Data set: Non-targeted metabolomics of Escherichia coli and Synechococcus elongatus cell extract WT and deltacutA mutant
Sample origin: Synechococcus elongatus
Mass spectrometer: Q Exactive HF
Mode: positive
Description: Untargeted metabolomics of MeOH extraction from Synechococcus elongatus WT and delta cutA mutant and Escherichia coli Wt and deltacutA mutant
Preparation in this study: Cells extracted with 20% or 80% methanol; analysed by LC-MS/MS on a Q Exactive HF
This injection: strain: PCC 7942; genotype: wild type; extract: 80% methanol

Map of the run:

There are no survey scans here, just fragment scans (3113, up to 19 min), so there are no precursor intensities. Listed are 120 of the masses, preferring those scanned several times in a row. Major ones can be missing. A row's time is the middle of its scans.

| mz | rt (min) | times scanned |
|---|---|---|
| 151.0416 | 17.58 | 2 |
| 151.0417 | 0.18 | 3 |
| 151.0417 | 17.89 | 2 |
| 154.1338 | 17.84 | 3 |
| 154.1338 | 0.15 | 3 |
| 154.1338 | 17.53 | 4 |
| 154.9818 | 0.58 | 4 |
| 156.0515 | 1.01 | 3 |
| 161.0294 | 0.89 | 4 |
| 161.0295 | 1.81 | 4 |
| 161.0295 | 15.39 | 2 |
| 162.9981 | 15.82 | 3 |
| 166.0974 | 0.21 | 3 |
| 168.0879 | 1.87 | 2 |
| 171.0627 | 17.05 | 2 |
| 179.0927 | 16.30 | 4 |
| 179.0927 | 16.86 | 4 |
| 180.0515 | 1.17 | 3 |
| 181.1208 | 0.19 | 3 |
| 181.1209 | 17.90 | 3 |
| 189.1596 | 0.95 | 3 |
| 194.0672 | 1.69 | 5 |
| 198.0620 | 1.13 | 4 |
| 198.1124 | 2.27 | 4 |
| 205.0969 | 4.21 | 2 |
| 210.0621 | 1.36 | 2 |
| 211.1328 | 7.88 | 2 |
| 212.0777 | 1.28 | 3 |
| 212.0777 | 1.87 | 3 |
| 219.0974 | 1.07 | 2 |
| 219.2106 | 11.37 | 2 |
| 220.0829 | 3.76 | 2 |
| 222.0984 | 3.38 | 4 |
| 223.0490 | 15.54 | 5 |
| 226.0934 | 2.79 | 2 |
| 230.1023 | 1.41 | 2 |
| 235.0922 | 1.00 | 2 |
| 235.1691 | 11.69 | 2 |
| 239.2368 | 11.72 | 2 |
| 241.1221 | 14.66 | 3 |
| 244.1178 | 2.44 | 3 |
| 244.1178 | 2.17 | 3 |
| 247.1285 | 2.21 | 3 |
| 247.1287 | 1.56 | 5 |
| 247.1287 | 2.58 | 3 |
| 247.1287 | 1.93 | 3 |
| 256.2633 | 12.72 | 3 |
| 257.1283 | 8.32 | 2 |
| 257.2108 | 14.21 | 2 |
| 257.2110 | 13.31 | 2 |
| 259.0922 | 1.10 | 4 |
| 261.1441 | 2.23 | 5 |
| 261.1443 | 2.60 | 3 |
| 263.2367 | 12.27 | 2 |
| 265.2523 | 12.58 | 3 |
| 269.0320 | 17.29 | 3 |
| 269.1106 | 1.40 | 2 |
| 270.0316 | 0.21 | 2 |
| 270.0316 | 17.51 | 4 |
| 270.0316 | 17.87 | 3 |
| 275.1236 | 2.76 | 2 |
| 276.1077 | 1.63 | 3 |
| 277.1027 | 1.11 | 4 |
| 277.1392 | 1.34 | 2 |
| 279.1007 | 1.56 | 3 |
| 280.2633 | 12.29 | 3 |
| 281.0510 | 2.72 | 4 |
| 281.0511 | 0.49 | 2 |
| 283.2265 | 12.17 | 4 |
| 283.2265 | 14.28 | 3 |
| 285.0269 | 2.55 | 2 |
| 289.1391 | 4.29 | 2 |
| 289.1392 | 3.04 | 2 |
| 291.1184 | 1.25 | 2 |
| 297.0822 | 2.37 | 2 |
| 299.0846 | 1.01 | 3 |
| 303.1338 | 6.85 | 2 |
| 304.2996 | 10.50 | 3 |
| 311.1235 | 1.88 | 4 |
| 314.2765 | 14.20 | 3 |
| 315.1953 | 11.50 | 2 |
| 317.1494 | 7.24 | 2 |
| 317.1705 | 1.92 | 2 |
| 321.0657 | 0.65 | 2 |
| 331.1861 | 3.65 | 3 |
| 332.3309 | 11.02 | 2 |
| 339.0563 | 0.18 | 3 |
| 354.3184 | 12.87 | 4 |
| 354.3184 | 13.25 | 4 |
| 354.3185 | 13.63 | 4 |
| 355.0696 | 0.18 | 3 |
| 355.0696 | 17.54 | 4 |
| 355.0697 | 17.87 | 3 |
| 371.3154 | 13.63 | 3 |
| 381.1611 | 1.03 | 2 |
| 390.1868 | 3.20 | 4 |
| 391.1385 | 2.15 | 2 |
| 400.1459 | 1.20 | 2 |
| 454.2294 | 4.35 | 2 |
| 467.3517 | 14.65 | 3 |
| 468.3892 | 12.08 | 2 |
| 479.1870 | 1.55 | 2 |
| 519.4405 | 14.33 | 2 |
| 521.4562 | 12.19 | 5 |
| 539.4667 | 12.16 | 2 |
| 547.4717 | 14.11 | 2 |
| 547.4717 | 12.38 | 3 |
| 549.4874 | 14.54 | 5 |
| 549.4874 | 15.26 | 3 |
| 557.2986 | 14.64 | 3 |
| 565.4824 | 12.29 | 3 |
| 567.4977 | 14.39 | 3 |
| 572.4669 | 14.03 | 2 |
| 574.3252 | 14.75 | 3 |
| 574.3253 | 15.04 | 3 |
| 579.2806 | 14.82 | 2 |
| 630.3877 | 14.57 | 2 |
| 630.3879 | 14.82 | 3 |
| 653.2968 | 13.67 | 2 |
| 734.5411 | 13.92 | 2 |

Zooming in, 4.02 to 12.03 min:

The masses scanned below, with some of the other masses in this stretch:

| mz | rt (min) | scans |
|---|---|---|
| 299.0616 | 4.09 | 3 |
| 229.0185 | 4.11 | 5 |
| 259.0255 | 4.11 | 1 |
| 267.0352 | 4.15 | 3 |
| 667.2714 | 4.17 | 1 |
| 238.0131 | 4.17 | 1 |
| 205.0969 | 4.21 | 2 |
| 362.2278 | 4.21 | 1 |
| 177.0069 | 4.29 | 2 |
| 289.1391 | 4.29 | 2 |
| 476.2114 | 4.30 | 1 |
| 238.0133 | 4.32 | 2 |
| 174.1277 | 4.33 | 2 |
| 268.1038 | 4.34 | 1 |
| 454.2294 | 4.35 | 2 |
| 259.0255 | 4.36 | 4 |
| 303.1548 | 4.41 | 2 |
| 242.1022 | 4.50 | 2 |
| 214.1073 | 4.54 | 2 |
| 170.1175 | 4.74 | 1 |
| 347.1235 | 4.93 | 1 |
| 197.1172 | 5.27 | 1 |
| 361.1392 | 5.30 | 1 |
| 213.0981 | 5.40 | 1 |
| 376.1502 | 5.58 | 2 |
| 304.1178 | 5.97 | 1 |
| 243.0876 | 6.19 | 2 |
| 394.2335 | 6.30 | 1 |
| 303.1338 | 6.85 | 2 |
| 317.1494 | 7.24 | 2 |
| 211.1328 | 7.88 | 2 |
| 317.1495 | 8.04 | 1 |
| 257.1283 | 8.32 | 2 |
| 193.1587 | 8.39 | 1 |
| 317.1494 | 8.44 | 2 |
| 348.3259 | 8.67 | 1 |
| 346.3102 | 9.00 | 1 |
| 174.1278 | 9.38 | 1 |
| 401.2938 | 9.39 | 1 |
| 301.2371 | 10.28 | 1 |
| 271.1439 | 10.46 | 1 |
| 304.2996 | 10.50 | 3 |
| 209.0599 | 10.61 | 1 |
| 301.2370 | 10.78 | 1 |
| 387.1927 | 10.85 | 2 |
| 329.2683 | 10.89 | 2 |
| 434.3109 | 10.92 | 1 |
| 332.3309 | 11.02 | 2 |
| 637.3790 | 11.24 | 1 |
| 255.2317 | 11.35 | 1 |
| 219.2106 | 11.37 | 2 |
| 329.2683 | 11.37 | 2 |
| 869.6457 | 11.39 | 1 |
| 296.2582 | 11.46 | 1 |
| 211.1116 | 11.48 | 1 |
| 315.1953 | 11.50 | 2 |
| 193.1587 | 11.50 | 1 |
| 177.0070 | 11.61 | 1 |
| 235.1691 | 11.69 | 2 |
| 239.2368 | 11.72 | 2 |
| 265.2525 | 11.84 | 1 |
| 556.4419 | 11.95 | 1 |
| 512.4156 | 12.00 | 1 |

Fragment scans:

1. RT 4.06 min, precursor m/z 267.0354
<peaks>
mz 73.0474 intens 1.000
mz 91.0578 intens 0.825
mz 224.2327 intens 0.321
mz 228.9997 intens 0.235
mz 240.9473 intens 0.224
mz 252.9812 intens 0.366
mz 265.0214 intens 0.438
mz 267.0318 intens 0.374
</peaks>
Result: Likely metal adduct ion. This scan alone may not settle the call. (p = 0.95)

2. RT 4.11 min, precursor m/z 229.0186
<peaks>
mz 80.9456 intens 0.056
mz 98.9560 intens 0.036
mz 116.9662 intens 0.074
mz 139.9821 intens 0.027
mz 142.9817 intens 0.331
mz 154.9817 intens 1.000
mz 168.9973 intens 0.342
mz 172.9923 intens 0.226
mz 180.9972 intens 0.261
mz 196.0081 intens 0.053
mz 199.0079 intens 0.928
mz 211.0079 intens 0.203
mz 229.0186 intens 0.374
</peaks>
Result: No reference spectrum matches. No formula scored well. Losses from the precursor: H2O to 211.0079, CH2O to 199.0079, C2H4O2 to 168.9973.

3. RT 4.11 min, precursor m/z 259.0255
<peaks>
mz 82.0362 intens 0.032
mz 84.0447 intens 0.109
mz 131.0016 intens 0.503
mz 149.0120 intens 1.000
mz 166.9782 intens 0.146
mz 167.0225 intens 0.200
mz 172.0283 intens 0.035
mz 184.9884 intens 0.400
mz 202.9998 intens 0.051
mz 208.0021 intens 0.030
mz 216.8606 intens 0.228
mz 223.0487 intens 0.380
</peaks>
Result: Likely metal adduct ion. (p = 0.63)

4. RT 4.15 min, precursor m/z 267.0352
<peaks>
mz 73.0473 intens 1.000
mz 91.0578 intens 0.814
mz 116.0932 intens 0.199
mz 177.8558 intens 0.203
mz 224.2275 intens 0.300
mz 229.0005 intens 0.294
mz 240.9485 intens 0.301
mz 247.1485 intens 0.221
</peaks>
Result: Likely siloxane background ion. (p = 0.95)

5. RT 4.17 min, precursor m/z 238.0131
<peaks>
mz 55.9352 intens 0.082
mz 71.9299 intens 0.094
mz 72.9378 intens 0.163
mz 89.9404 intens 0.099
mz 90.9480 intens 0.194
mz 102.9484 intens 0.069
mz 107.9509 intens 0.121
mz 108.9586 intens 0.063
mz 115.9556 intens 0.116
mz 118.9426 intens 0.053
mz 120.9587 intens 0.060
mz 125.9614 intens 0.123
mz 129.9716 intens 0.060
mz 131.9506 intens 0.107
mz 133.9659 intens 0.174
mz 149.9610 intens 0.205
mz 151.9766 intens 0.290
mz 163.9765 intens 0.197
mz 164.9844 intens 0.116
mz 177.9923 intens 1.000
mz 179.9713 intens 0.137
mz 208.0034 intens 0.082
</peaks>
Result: Likely inorganic or metal-containing ion. (p = 0.80)

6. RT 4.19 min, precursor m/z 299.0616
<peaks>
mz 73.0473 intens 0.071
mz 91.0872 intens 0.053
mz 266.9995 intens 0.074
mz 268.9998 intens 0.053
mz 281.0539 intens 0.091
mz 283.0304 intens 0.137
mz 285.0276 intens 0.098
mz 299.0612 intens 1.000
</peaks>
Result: Likely metal adduct ion. (p = 0.52)

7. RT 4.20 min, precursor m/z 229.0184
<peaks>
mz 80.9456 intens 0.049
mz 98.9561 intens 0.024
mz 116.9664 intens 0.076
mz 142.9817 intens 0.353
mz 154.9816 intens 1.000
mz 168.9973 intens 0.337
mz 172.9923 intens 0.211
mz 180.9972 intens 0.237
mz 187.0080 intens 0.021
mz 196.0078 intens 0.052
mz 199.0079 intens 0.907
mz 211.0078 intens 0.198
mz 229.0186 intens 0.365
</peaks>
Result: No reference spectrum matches. No formula scored well. Losses from the precursor: H2O to 211.0078, CH2O to 199.0079, C2H4O2 to 168.9973.

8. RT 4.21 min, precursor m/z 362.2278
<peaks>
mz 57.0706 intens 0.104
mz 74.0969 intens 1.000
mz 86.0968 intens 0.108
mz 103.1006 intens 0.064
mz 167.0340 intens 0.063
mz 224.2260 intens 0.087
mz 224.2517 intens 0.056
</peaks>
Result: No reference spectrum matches. Ranked ion formulas (unconfirmed): C16H32N3O6+, score 0.33. Low-mass fragments fit 86.0968 C5H12N+, 74.0969 C4H12N+.

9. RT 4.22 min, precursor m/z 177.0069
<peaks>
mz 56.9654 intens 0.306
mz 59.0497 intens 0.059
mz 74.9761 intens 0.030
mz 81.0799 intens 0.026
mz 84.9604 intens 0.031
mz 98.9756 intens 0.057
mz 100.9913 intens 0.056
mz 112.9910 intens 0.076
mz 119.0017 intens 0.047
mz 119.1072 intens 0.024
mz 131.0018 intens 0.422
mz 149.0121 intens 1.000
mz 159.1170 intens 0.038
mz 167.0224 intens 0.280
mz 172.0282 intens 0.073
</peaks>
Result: Likely calcium adduct ion: CaC4H9O5+. (p = 0.97)

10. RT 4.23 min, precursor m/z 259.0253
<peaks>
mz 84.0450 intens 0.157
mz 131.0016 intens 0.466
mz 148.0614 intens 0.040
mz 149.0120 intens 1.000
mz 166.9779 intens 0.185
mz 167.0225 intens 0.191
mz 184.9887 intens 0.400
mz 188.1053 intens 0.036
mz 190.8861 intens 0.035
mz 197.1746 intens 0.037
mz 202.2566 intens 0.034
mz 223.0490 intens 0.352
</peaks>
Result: Likely metal adduct ion. (p = 0.63)

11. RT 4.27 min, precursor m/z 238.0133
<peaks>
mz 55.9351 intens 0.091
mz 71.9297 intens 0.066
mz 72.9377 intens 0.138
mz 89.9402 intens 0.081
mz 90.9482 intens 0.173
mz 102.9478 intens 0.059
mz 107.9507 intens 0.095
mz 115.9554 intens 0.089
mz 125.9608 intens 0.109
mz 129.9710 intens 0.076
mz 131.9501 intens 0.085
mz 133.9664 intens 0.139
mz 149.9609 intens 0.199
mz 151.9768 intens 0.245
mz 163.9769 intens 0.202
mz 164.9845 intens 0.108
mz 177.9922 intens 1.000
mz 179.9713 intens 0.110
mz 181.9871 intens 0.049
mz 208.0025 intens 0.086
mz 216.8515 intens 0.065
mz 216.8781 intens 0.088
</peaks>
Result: Likely inorganic or metal-containing ion. (p = 0.80)

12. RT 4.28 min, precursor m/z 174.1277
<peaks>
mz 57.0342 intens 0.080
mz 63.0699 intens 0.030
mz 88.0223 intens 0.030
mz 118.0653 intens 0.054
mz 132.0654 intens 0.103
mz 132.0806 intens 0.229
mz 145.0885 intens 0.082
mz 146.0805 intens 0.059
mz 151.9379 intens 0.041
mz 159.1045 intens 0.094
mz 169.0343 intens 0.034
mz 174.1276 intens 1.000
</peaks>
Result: Likely 2,2,4-Trimethyl-1,2-dihydroquinoline, CC1=CC(C)(C)Nc2ccccc21 (C12H15N, [M+H]+). (p = 0.81).
Fragment ions: 118.0653 C8H8N+ (loss of C4H8); 132.0806 C9H10N+ (loss of C3H6); 145.0885 C10H11N+•; 159.1045 C11H13N+•; 174.1276 C12H16N+ (precursor)
Structure candidates for C12H15N [M+H]+, most likely first: 2,2,4-Trimethyl-1,2-dihydroquinoline, CC1=CC(C)(C)Nc2ccccc21, p=81%; none of these, p=19%

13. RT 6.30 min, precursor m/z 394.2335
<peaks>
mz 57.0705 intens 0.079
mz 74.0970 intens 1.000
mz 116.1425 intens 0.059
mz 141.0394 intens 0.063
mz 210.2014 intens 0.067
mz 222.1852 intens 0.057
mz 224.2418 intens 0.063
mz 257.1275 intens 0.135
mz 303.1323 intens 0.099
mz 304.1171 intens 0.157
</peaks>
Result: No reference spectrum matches. Ranked ion formulas (unconfirmed): C20H32N3O5+, score 0.10. Low-mass fragments fit 74.0970 C4H12N+.

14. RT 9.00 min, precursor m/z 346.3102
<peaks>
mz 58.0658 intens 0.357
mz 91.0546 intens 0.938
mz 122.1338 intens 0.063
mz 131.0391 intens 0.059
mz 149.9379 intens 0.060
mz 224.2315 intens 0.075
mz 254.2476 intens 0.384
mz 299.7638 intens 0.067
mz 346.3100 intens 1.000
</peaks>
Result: Tentatively CC(=O)CCCCCCCCCCCC[N+](C)(C)Cc1ccccc1 or a related isomer (C23H40NO, [M]+). (p = 0.62). Class: Benzene and substituted derivatives.
Fragment ions: 58.0658 C3H8N+; 91.0546 C7H7+; 254.2476 C16H32NO+ (loss of C7H8); 346.3100 C23H40NO+ (precursor)

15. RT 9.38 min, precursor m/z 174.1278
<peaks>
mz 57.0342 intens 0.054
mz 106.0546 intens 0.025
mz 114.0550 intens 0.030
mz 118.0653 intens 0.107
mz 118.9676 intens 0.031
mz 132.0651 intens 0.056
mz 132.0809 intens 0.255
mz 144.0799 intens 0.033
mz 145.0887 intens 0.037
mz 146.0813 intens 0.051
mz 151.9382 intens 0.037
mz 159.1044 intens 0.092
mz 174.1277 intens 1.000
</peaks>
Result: Likely 2,2,4-Trimethyl-1,2-dihydroquinoline, CC1=CC(C)(C)Nc2ccccc21 (C12H15N, [M+H]+). (p = 0.81).
Fragment ions: 118.0653 C8H8N+ (loss of C4H8); 132.0809 C9H10N+ (loss of C3H6); 145.0887 C10H11N+•; 159.1044 C11H13N+•; 174.1277 C12H16N+ (precursor)
Structure candidates for C12H15N [M+H]+, most likely first: 2,2,4-Trimethyl-1,2-dihydroquinoline, CC1=CC(C)(C)Nc2ccccc21, p=81%; none of these, p=19%

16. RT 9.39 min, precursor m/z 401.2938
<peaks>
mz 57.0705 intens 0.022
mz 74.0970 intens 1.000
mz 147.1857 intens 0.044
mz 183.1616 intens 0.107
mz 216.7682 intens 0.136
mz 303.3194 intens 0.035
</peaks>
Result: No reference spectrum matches. Ranked ion formulas (unconfirmed): C28H37N2+, score 0.08. Low-mass fragments fit 74.0970 C4H12N+.

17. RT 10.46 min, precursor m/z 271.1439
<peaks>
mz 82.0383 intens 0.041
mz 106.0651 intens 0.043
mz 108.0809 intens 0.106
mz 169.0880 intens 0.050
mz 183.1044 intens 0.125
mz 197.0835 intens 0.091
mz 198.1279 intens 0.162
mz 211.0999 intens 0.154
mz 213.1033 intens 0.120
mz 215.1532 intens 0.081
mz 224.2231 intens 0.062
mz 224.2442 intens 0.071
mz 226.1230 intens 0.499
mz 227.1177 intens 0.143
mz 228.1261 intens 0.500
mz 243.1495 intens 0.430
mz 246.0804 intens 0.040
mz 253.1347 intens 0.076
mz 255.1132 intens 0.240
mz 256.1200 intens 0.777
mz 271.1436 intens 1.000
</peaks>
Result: Ion C16H19N2O2+, likely [M+H]+ of C16H18N2O2; structure open. (p = 0.95).
Fragment ions: 106.0651 C7H8N+ (loss of C9H11NO2); 108.0809 C7H10N+ (loss of C9H9NO2); 183.1044 C13H13N+•; 197.0835 C13H11NO+•; 198.1279 C14H16N+ (loss of C2H3NO2); 211.0999 C14H13NO+•; 213.1033 C13H13N2O+ (loss of C3H6O); 226.1230 C15H16NO+ (loss of CH3NO); 227.1177 C14H15N2O+ (loss of C2H4O); 228.1261 C14H16N2O+•; 243.1495 C15H19N2O+ (loss of CO); 253.1347 C16H17N2O+ (loss of H2O); 255.1132 C15H15N2O2+ (loss of CH4); 271.1436 C16H19N2O2+ (precursor)

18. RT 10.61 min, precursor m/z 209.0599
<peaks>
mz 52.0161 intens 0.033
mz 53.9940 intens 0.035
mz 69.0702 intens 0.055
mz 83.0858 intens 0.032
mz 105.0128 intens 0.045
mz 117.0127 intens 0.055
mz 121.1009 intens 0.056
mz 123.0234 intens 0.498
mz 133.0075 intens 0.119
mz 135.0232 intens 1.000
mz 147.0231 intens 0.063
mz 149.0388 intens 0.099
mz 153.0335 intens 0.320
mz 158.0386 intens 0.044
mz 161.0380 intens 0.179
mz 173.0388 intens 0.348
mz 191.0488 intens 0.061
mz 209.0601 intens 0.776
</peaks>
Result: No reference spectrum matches. Ranked ion formulas (unconfirmed): C14H9O2+, score 0.91. Losses from the precursor: 2 H2O to 173.0388. Low-mass fragments fit 69.0702 C5H9+.

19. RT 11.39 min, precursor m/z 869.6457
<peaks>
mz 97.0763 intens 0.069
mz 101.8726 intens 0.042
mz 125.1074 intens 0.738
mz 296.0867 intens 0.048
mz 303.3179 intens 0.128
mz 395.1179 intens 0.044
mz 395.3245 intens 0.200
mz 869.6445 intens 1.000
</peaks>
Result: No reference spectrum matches. No formula scored well. Low-mass fragments fit 125.1074 C7H13N2+, 97.0763 C5H9N2+.

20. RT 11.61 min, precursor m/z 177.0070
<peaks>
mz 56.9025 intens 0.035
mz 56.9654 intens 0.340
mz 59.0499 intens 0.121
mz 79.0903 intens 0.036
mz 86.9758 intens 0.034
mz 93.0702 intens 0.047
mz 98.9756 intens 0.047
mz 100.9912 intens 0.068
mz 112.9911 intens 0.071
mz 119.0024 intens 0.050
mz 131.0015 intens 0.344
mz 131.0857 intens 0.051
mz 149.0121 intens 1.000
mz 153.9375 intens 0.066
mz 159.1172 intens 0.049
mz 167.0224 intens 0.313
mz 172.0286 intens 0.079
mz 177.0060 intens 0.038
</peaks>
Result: Likely calcium adduct ion: CaC4H9O5+. (p = 0.97)

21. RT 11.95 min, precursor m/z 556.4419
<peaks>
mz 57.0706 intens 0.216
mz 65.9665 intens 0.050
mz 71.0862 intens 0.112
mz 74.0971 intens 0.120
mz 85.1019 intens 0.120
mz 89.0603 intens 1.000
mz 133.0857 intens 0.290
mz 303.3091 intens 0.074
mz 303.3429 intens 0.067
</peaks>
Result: Tentatively Octaethylene glycol monododecyl ether, CCCCCCCCCCCCOCCOCCOCCOCCOCCOCCOCCOCCO or a related isomer (C28H58O9, [M+NH4]+). (p = 0.69). Class: Organooxygen compounds.
Fragment ions: 57.0706 C4H9+; 71.0862 C5H11+; 85.1019 C6H13+; 89.0603 C4H9O2+; 133.0857 C6H13O3+

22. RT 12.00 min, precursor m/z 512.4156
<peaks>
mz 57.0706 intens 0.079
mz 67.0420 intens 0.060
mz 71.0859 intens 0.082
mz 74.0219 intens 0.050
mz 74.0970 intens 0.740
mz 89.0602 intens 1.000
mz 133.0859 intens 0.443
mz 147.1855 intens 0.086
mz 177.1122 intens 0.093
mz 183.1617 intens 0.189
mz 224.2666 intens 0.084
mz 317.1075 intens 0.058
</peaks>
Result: Best ion formula, uncertain: C26H58NO8+. (p = 0.89). Class: Organooxygen compounds.
Fragment ions: 57.0706 C4H9+; 71.0859 C5H11+; 89.0602 C4H9O2+; 133.0859 C6H13O3+; 177.1122 C8H17O4+

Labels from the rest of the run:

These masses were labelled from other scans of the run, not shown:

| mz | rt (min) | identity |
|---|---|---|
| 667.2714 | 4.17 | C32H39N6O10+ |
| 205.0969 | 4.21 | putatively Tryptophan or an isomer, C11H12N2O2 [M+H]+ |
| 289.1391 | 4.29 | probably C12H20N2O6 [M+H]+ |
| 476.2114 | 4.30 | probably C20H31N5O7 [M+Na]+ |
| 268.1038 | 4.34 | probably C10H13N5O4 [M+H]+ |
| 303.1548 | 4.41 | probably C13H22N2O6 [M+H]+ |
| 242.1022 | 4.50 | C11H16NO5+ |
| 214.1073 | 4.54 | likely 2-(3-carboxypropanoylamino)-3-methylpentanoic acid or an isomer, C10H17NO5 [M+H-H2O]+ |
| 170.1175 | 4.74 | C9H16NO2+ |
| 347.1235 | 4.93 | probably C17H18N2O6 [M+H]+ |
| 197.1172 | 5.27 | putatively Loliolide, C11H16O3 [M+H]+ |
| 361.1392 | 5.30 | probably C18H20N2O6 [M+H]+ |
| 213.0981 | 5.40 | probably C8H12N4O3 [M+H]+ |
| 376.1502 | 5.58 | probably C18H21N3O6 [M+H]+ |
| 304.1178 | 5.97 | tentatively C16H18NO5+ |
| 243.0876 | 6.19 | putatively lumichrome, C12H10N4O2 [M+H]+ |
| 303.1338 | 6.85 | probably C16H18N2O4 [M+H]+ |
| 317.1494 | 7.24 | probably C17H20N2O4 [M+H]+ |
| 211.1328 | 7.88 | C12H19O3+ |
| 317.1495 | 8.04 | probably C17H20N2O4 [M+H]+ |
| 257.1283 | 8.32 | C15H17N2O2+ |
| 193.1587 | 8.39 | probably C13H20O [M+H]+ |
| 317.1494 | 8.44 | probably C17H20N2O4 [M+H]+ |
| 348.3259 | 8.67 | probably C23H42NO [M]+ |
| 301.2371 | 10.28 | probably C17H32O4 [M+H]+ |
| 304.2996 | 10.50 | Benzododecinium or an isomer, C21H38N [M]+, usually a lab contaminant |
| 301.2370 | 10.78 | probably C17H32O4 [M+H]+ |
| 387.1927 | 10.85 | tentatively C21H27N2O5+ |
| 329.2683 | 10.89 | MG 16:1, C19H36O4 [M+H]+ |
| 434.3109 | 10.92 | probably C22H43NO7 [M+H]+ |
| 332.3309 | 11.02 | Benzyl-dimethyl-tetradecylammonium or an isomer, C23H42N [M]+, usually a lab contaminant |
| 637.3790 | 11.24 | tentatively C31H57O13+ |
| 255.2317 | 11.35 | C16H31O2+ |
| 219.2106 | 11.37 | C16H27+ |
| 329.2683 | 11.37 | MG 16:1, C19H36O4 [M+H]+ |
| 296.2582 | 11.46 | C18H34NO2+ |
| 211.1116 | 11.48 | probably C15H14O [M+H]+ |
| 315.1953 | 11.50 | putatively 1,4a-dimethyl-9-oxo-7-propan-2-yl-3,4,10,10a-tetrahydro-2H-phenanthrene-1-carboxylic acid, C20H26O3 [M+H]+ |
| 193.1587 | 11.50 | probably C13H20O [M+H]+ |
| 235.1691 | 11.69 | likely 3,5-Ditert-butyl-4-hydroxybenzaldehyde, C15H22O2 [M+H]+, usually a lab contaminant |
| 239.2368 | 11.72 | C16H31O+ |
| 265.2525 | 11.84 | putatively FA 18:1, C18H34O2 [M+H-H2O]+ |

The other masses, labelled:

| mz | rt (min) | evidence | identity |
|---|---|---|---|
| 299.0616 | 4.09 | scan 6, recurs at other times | probably a metal adduct ion (perhaps background, or a peak's tail) |
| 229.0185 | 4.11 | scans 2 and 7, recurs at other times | no label (perhaps background, or a peak's tail) |
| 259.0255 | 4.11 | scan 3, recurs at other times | probably a metal adduct ion (perhaps background, or a peak's tail) |
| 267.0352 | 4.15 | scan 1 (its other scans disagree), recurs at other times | probably a metal adduct ion (perhaps background, or a peak's tail) |
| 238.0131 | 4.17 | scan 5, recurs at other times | probably an inorganic or metal-containing ion (perhaps background, or a peak's tail) |
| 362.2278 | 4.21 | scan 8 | no label |
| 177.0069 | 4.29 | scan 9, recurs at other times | probably a calcium adduct ion (perhaps background, or a peak's tail) |
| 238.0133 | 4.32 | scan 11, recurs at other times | probably an inorganic or metal-containing ion (perhaps background, or a peak's tail) |
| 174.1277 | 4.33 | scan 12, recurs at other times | likely 2,2,4-Trimethyl-1,2-dihydroquinoline, C12H15N [M+H]+, usually a lab contaminant (perhaps background, or a peak's tail) |
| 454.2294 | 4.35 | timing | probably [M+H]+ of the molecule that gives 476.2114 (C20H31N5O7) |
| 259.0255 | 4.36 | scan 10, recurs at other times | probably a metal adduct ion (perhaps background, or a peak's tail) |
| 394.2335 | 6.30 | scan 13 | no label |
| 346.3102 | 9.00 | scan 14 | tentatively CC(=O)CCCCCCCCCCCC[N+](C)(C)Cc1ccccc1 or an isomer, C23H40NO [M]+, usually a lab contaminant |
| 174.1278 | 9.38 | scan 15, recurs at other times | likely 2,2,4-Trimethyl-1,2-dihydroquinoline, C12H15N [M+H]+, usually a lab contaminant (perhaps background, or a peak's tail) |
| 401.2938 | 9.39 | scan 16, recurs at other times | no label (perhaps background, or a peak's tail) |
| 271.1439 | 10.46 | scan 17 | probably C16H18N2O2 [M+H]+ |
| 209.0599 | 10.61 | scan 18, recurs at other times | no label (perhaps background, or a peak's tail) |
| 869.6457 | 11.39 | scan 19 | no label |
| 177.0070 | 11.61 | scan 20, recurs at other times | probably a calcium adduct ion (perhaps background, or a peak's tail) |
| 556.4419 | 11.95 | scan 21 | tentatively Octaethylene glycol monododecyl ether or an isomer, C28H58O9 [M+NH4]+, usually a lab contaminant |
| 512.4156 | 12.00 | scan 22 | tentatively C26H58NO8+ |

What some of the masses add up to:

- At 4.30 min, 2 masses probably come from one molecule, C20H31N5O7: 476.2114 [M+Na]+ and 454.2294 [M+H]+.